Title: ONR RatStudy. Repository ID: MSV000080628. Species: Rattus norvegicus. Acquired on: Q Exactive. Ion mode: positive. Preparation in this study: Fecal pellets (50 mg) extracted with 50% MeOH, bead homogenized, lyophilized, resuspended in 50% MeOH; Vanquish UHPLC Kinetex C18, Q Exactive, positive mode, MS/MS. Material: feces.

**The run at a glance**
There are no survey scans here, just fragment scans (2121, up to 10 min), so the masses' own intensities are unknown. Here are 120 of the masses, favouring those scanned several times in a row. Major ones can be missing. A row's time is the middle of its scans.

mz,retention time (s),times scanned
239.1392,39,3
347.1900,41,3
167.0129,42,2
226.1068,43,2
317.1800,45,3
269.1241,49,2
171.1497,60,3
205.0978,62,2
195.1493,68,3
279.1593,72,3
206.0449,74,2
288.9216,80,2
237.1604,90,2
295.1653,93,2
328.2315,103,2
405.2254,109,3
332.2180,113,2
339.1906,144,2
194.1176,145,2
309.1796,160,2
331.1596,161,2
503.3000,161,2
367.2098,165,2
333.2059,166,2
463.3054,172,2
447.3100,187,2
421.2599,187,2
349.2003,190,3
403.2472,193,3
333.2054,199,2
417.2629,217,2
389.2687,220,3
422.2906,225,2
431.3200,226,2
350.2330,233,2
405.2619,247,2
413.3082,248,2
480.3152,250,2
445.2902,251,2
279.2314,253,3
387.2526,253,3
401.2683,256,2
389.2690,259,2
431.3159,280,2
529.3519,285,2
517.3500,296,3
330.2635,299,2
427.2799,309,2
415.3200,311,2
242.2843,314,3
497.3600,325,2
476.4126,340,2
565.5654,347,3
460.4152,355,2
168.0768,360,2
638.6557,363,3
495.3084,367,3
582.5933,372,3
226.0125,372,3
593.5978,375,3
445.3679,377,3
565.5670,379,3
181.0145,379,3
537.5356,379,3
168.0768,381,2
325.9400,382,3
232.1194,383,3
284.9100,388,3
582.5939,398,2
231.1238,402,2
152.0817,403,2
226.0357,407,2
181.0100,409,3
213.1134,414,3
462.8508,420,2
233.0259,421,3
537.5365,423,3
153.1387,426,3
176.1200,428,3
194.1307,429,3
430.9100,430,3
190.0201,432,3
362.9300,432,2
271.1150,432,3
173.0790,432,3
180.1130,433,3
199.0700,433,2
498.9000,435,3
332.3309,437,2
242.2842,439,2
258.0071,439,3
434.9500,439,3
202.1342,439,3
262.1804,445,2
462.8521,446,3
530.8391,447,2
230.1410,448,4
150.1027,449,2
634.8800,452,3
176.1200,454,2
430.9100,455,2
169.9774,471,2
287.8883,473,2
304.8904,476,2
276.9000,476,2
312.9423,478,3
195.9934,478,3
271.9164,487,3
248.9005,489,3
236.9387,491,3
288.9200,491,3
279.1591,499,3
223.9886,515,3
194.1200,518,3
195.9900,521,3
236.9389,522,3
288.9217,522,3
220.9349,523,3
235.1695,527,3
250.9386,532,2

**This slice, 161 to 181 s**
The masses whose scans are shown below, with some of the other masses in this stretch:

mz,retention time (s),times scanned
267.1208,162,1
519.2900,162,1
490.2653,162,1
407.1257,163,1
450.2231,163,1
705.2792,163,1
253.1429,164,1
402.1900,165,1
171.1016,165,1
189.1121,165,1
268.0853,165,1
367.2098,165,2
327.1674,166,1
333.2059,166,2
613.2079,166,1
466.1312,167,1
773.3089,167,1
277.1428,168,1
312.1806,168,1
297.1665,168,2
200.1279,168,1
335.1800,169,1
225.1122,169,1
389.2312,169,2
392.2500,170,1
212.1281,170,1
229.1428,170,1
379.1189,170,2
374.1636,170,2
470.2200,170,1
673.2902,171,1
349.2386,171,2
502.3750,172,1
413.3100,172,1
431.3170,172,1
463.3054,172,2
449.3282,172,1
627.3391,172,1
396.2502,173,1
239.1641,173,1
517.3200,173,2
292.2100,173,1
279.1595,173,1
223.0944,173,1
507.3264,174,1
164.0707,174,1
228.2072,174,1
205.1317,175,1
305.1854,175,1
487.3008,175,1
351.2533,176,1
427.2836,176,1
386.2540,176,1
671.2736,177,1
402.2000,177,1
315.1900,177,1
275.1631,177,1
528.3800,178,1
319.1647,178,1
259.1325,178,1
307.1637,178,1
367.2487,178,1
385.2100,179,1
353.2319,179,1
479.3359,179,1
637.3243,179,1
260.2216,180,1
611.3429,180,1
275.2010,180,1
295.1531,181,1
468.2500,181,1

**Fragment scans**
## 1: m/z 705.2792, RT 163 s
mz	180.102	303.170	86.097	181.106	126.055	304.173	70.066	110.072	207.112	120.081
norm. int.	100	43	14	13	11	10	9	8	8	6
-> By mass alone: 120.081 C8H10N+, 86.097 C5H12N+, 70.066 C4H8N+.

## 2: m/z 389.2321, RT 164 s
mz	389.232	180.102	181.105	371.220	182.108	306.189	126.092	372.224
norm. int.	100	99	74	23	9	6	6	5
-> Tentative composition C21H34NaO5+. This ion alone may not settle the call.

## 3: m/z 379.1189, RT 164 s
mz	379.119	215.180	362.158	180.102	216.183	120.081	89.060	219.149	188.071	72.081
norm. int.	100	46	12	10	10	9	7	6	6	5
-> By mass alone: 120.081 C8H10N+, 89.060 C4H9O2+, 72.081 C4H10N+.

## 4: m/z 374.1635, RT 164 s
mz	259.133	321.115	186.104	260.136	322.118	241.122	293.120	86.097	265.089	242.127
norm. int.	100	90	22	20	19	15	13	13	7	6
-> C17H28NO6S+; most likely C17H24O6S as [M+NH4]+. No structure assigned. Estimated probability 0.95.
Peak formulas, by exact mass:
321.115: C17H21O4S+ (loss of 2 H2O + NH3)
293.120: C16H21O3S+
265.089: C14H17O3S+
259.133: C16H19O3+
241.122: C16H17O2+
186.104: C13H14O+•

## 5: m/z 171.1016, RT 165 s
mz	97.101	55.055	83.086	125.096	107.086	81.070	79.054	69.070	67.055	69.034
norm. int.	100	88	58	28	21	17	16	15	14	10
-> The ion is C9H15O3+. Estimated probability 1.00. Likely class: Lactones.
Peak formulas, by exact mass:
125.096: C8H13O+ (loss of CH2O2)
107.086: C8H11+ (loss of CH2O2 + H2O)
97.101: C7H13+ (loss of C2H2O3)
83.086: C6H11+ (loss of C3H4O3)
81.070: C6H9+ (loss of C3H6O3)
79.054: C6H7+ (loss of C3H8O3)
69.070: C5H9+ (loss of C4H6O3)
69.034: C4H5O+ (loss of C5H10O2)
67.055: C5H7+ (loss of C4H8O3)
55.055: C4H7+ (loss of C5H8O3)

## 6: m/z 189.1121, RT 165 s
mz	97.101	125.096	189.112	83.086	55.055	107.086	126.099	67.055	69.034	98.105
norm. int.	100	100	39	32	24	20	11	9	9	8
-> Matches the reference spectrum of Azelaic acid. Formula C9H16O4, ion [M+H]+, structure O=C(O)CCCCCCCC(=O)O. (Lipids and lipid-like molecules / Fatty Acyls).
Peak formulas, by exact mass:
189.112: C9H17O4+ (precursor)
125.096: C8H13O+ (loss of CH2O2 + H2O)
107.086: C8H11+
97.101: C7H13+ (loss of C2H4O4)
83.086: C6H11+ (loss of C3H6O4)
69.034: C4H5O+ (loss of C5H12O3)
67.055: C5H7+ (loss of C4H10O4)
55.055: C4H7+ (loss of C5H10O4)

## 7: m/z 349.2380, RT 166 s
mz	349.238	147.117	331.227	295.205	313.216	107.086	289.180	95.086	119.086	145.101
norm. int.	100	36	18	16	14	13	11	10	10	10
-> Formula only (level 4): ion C21H33O4+; adduct uncertain.
Peak formulas, by exact mass:
349.238: C21H33O4+ (precursor)
331.227: C21H31O3+ (loss of H2O)
313.216: C21H29O2+ (loss of 2 H2O)
295.205: C21H27O+ (loss of 3 H2O)
289.180: C18H25O3+ (loss of C3H8O)
147.117: C11H15+
145.101: C11H13+
119.086: C9H11+
107.086: C8H11+
95.086: C7H11+

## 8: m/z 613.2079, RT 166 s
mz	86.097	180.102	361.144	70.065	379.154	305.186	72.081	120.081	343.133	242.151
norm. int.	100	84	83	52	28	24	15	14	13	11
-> By mass alone: 120.081 C8H10N+, 86.097 C5H12N+, 72.081 C4H10N+, 70.065 C4H8N+. Formula candidates: C23H37N2O17+, score 0.15.

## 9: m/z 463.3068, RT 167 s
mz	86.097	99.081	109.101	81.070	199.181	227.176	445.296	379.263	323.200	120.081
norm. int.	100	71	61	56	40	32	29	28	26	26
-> Neutral losses: H2O to 445.296. By mass alone: 120.081 C8H10N+, 109.101 C8H13+, 86.097 C5H12N+, 81.070 C6H9+. Formula candidates: C28H39N4O2+, score 0.45.

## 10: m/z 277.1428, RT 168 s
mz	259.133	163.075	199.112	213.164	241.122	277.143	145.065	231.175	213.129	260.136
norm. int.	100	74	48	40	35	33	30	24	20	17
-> The ion is C16H21O4+. Estimated probability 1.00.
Peak formulas, by exact mass:
277.143: C16H21O4+ (precursor)
259.133: C16H19O3+ (loss of H2O)
241.122: C16H17O2+ (loss of 2 H2O)
213.129: C15H17O+ (loss of CH2O2 + H2O)
199.112: C14H15O+ (loss of C2H6O3)
163.075: C10H11O2+ (loss of C6H10O2)
145.065: C10H9O+ (loss of C6H12O3)

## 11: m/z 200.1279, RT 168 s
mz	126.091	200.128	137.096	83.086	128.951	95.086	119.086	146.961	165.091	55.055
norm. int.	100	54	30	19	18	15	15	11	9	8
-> C10H18NO3+; most likely C10H17NO3 as [M+H]+. No structure assigned. Estimated probability 0.94.
Peak formulas, by exact mass:
200.128: C10H18NO3+ (precursor)
165.091: C10H13O2+ (loss of H2O + NH3)
137.096: C9H13O+ (loss of CH5NO2)
126.091: C7H12NO+ (loss of C3H6O2)
119.086: C9H11+
95.086: C7H11+ (loss of C3H7NO3)
83.086: C6H11+ (loss of C4H7NO3)
55.055: C4H7+ (loss of C6H11NO3)

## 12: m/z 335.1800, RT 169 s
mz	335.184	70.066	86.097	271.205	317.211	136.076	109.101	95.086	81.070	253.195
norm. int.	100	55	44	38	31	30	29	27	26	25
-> By mass alone: 109.101 C8H13+, 95.086 C7H11+, 86.097 C5H12N+, 81.070 C6H9+, 70.066 C4H8N+.

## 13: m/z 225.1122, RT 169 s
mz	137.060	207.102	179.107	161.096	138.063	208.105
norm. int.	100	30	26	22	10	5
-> C12H17O4+; most likely C12H16O4 as [M+H]+. No structure assigned. Estimated probability 0.97.
Peak formulas, by exact mass:
207.102: C12H15O3+ (loss of H2O)
179.107: C11H15O2+ (loss of CH2O2)
161.096: C11H13O+ (loss of CH2O2 + H2O)
137.060: C8H9O2+ (loss of C4H8O2)

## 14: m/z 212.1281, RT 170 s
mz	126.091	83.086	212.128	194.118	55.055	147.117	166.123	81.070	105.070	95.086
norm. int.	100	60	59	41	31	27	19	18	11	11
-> The ion is C11H18NO3+. Estimated probability 1.00.
Peak formulas, by exact mass:
212.128: C11H18NO3+ (precursor)
194.118: C11H16NO2+ (loss of H2O)
166.123: C10H16NO+ (loss of CH2O2)
126.091: C7H12NO+ (loss of C4H6O2)
105.070: C8H9+ (loss of C3H9NO3)
95.086: C7H11+ (loss of C4H7NO3)
83.086: C6H11+ (loss of C5H7NO3)
81.070: C6H9+ (loss of C5H9NO3)
55.055: C4H7+ (loss of C7H11NO3)

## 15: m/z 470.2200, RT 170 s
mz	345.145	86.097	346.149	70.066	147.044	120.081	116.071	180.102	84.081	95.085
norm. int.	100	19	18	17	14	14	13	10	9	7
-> By mass alone: 120.081 C8H10N+, 116.071 C5H10NO2+, 95.085 C7H11+, 86.097 C5H12N+, 84.081 C5H10N+, 70.066 C4H8N+.

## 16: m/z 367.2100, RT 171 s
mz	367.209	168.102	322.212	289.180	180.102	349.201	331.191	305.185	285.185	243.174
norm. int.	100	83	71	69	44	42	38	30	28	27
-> C20H31O6+; most likely C20H30O6 as [M+H]+. No structure assigned. A better scan would help confirm this. Estimated probability 0.79.
Peak formulas, by exact mass:
367.209: C20H31O6+ (precursor)
349.201: C20H29O5+ (loss of H2O)
331.191: C20H27O4+ (loss of 2 H2O)
322.212: C19H30O4+•
289.180: C18H25O3+ (loss of C2H6O3)
285.185: C19H25O2+
243.174: C17H23O+ (loss of C3H8O5)

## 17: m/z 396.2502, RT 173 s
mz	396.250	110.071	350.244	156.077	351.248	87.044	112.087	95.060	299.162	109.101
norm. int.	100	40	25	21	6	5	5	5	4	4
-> C20H34N3O5+; most likely C20H33N3O5 as [M+H]+. No structure assigned. Estimated probability 0.92. Likely class: Carboxylic acids and derivatives.
Peak formulas, by exact mass:
396.250: C20H34N3O5+ (precursor)
350.244: C19H32N3O3+ (loss of CH2O2)
299.162: C14H23N2O5+ (loss of C6H11N)
156.077: C6H10N3O2+
112.087: C5H10N3+
110.071: C5H8N3+
109.101: C8H13+
95.060: C5H7N2+
87.044: C4H7O2+
Ranked candidates for C20H33N3O5 [M+H]+:
O=C(O)CCCCCCCCCCCCC(=O)NC(Cc1cnc[nH]1)C(=O)O (in silico): 15%
CCCCCCCCCCOC(=O)CCC(=O)NC(Cc1cnc[nH]1)C(=O)O (in silico): 3%
other: 82%

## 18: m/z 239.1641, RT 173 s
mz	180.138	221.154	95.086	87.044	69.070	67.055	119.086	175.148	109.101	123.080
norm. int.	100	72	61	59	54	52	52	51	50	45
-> The ion is C14H23O3+. Estimated probability 1.00.
Peak formulas, by exact mass:
221.154: C14H21O2+ (loss of H2O)
175.148: C13H19+ (loss of CH2O2 + H2O)
123.080: C8H11O+ (loss of C6H12O2)
119.086: C9H11+ (loss of C5H12O3)
109.101: C8H13+ (loss of C6H10O3)
95.086: C7H11+ (loss of C7H12O3)
87.044: C4H7O2+ (loss of C10H16O)
69.070: C5H9+ (loss of C9H14O3)
67.055: C5H7+ (loss of C9H16O3)

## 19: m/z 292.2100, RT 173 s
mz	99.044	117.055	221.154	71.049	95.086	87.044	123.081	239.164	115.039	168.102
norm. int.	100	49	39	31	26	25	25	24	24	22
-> Tentatively the lipid FA 14:1;O3 (C14H26O5, [M+NH4]+). Estimated probability 0.71.
Peak formulas, by exact mass:
239.164: C14H23O3+ (loss of 2 H2O + NH3)
221.154: C14H21O2+
123.081: C8H11O+
117.055: C5H9O3+ (loss of C9H21NO2)
115.039: C5H7O3+
99.044: C5H7O2+
95.086: C7H11+
87.044: C4H7O2+
71.049: C4H7O+

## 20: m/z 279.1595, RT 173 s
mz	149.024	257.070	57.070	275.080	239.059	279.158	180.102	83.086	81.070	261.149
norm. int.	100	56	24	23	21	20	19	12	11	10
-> C16H23O4+; most likely C16H22O4 as [M+H]+. No structure assigned. Estimated probability 0.90. Likely class: Benzene and substituted derivatives.
Peak formulas, by exact mass:
279.158: C16H23O4+ (precursor)
261.149: C16H21O3+ (loss of H2O)
149.024: C8H5O3+ (loss of C8H18O)
83.086: C6H11+ (loss of C10H12O4)
81.070: C6H9+ (loss of C10H14O4)
57.070: C4H9+
Ranked candidates for C16H22O4 [M+H]+:
Dibutyl phthalate, CCCCOC(=O)c1ccccc1C(=O)OCCCC: 10%
Butyl isobutyl phthalate, CCCCOC(=O)c1ccccc1C(=O)OCC(C)C: 3%
Octyl hydrogen phthalate, CCCCCCCCOC(=O)c1ccccc1C(=O)O: 3%
other: 84%

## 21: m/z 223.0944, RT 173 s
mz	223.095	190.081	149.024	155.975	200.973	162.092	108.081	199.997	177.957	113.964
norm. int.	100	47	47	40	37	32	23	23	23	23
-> The ion is C10H16NaO4+. This ion alone may not settle the call. Some main peaks are unassigned, so the spectrum may be mixed.

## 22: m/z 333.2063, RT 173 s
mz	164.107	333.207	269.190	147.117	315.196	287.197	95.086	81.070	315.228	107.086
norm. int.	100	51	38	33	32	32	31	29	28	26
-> C20H29O4+; most likely C20H28O4 as [M+H]+. No structure assigned. Estimated probability 0.73.
Peak formulas, by exact mass:
333.207: C20H29O4+ (precursor)
315.196: C20H27O3+ (loss of H2O)
269.190: C19H25O+ (loss of CH2O2 + H2O)
147.117: C11H15+ (loss of C9H14O4)
107.086: C8H11+
95.086: C7H11+
81.070: C6H9+

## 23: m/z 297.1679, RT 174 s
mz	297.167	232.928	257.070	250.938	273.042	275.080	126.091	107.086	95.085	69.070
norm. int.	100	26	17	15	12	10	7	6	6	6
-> Appears at about the same time as scan 19, and the two masses fit one molecule, C14H26O5, as [M+NH4]+ there and [M+Na]+ here. Going by this scan only: By mass alone: 107.086 C8H11+, 95.085 C7H11+, 69.070 C5H9+.

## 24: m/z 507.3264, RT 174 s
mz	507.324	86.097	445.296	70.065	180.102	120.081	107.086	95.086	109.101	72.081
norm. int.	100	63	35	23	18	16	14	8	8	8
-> By mass alone: 120.081 C8H10N+, 109.101 C8H13+, 107.086 C8H11+, 95.086 C7H11+, 86.097 C5H12N+, 72.081 C4H10N+, 70.065 C4H8N+.

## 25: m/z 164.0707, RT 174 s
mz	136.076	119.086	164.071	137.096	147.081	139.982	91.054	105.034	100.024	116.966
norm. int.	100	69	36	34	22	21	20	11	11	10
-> The ion is C9H10NO2+. Some main peaks are unassigned, so the spectrum may be mixed.

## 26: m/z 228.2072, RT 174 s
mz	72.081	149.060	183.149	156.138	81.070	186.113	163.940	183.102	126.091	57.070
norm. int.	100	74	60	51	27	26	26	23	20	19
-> Tentative composition C12H26N3O+. A better scan would help confirm this. Estimated probability 0.90.
Peak formulas, by exact mass:
183.149: C10H19N2O+ (loss of C2H7N)
156.138: C9H18NO+ (loss of C3H8N2)
126.091: C7H12NO+ (loss of C5H14N2)
81.070: C6H9+ (loss of C6H17N3O)
72.081: C4H10N+ (loss of C8H16N2O)
57.070: C4H9+ (loss of C8H17N3O)

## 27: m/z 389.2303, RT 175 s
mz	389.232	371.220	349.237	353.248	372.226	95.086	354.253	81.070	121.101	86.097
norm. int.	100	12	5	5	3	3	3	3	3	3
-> Neutral losses: H2O to 371.220. By mass alone: 121.101 C9H13+, 95.086 C7H11+, 86.097 C5H12N+, 81.070 C6H9+.

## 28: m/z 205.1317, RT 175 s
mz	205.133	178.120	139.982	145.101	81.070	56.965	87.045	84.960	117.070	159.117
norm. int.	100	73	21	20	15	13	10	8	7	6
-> Tentative composition C10H18N2NaO+. Estimated probability 0.61.
Peak formulas, by exact mass:
205.133: C10H18N2NaO+ (precursor)
178.120: C9H17NNaO+ (loss of HCN)
117.070: C9H9+
81.070: C6H9+ (loss of C4H9N2NaO)

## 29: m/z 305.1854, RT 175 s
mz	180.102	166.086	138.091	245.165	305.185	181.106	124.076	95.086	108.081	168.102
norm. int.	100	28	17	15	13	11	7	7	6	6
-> The ion is C17H25N2O3+. Estimated probability 0.98.
Peak formulas, by exact mass:
305.185: C17H25N2O3+ (precursor)
245.165: C15H21N2O+ (loss of C2H4O2)
180.102: C10H14NO2+ (loss of C7H11NO)
168.102: C9H14NO2+ (loss of C8H11NO)
166.086: C9H12NO2+ (loss of C8H13NO)
138.091: C8H12NO+ (loss of C9H13NO2)
124.076: C7H10NO+ (loss of C10H15NO2)
108.081: C7H10N+ (loss of C10H15NO3)
95.086: C7H11+

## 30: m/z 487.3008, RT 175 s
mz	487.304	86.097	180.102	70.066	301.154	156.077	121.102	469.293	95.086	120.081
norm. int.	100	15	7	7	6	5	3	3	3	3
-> Formula candidates: C24H43N2O8+, score 0.61. If right, neutral C24H42N2O8, [M+H]+. If C24H43N2O8+: fragments: 469.293 C24H41N2O7+, 180.102 C10H14NO2+, 121.102 C9H13+, 120.081 C8H10N+, 95.086 C7H11+, 86.097 C5H12N+, 70.066 C4H8N+.

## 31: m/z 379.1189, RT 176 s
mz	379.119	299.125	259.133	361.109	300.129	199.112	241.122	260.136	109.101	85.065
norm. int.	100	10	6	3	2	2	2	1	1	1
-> Elutes with scan 4, and the two masses fit one molecule, C17H24O6S, as [M+NH4]+ there and [M+Na]+ here. The ion is then C17H24NaO6S+.
Peak formulas, by exact mass:
379.119: C17H24NaO6S+ (precursor)
361.109: C17H22NaO5S+ (loss of H2O)
299.125: C16H20NaO4+ (loss of CH4O2S)
109.101: C8H13+
85.065: C5H9O+

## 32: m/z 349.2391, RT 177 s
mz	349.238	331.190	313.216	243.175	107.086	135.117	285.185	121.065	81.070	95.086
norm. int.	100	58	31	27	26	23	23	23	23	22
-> Tentative composition C21H33O4+. Estimated probability 0.71.
Peak formulas, by exact mass:
349.238: C21H33O4+ (precursor)
313.216: C21H29O2+ (loss of 2 H2O)
285.185: C19H25O2+
243.175: C17H23O+ (loss of C4H10O3)
135.117: C10H15+
121.065: C8H9O+
107.086: C8H11+
95.086: C7H11+
81.070: C6H9+
Ranked candidates for C21H32O4 [M+H]+:
Alfadolone, CC12CC(=O)C3C(CCC4CC(O)CCC43C)C1CCC2C(=O)CO: 20%
CC(=O)C1(O)CCC2C3CCC4CC(O)CCC4(C)C3C(=O)CC21C: 5%
other: 75%

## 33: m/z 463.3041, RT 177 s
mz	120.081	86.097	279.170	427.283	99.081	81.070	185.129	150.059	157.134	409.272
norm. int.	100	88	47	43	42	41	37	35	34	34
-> Neutral losses: 2 H2O to 427.283, 3 H2O to 409.272. By mass alone: 120.081 C8H10N+, 86.097 C5H12N+, 81.070 C6H9+.

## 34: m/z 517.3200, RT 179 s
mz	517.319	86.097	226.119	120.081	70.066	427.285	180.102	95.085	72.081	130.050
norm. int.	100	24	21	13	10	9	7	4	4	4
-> By mass alone: 130.050 C5H8NO3+, 120.081 C8H10N+, 95.085 C7H11+, 86.097 C5H12N+, 72.081 C4H10N+, 70.066 C4H8N+.

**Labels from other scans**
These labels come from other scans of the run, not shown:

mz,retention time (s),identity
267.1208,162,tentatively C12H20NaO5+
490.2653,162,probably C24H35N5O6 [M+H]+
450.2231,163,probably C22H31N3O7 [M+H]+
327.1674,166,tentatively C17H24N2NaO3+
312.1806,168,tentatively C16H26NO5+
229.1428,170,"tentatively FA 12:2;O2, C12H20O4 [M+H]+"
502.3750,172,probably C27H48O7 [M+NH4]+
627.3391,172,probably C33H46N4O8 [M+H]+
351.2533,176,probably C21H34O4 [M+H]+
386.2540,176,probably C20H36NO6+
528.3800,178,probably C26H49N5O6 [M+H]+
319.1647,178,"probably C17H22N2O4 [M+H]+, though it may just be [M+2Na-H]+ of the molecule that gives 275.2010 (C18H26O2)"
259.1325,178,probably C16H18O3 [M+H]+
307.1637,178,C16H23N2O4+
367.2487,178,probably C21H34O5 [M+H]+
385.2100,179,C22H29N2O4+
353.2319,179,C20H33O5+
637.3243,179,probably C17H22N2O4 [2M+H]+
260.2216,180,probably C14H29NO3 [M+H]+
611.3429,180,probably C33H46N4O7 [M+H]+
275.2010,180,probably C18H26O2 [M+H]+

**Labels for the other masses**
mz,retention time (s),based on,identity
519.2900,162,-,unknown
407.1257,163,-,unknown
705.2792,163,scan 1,unknown
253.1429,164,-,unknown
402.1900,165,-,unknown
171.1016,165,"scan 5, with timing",probably [M+H-H2O]+ of the molecule that gives 189.1121 (putatively Azelaic acid)
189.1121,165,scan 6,"putatively Azelaic acid, C9H16O4 [M+H]+"
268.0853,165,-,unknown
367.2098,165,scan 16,probably C20H30O6 [M+H]+
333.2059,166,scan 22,probably C20H28O4 [M+H]+
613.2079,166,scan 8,unknown
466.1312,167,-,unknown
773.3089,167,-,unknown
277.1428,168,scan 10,C16H21O4+
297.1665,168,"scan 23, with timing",probably [M+Na]+ of the molecule that gives 292.2100 (tentatively FA 14:1;O3)
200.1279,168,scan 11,probably C10H17NO3 [M+H]+
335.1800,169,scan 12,unknown
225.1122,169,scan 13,probably C12H16O4 [M+H]+
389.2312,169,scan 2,tentatively C21H34NaO5+
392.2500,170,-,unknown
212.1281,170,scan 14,C11H18NO3+
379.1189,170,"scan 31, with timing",probably [M+Na]+ of the molecule that gives 374.1636 (C17H24O6S)
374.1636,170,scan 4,probably C17H24O6S [M+NH4]+
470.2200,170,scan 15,unknown
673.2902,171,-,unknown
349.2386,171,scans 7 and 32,C21H33O4+
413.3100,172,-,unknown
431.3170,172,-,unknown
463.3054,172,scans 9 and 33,unknown
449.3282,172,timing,probably [M+H-2H2O]+ of the molecule that gives 502.3750 (C27H48O7)
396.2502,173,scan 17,probably C20H33N3O5 [M+H]+
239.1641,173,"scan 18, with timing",probably [M+H-2H2O]+ of the molecule that gives 292.2100 (tentatively FA 14:1;O3)
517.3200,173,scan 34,unknown
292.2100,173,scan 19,"tentatively FA 14:1;O3, C14H26O5 [M+NH4]+"
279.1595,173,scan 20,probably C16H22O4 [M+H]+
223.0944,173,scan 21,probably C10H16NaO4+ (the spectrum may be mixed)
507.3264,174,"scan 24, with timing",probably [M+Na]+ of the molecule that gives 502.3750 (C27H48O7)
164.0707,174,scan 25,probably C9H10NO2+ (the spectrum may be mixed)
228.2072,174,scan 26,tentatively C12H26N3O+
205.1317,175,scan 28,tentatively C10H18N2NaO+
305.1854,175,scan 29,C17H25N2O3+
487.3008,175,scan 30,unknown
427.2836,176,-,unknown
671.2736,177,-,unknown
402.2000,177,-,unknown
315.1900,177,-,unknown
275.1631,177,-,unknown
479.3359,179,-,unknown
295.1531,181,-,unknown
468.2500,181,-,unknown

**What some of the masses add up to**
- At 165 s, 2 masses probably come from one molecule, putatively Azelaic acid (C9H16O4): 189.1121 [M+H]+ and 171.1016 [M+H-H2O]+.
- At 170 s, 2 masses probably come from one molecule, C17H24O6S: 374.1636 [M+NH4]+ and 379.1189 [M+Na]+.
- At 172 s, 3 masses probably come from one molecule, C27H48O7: 502.3750 [M+NH4]+, 507.3264 [M+Na]+ and 449.3282 [M+H-2H2O]+.
- At 173 s, 3 masses probably come from one molecule, tentatively FA 14:1;O3 (C14H26O5): 292.2100 [M+NH4]+, 297.1665 [M+Na]+ and 239.1641 [M+H-2H2O]+.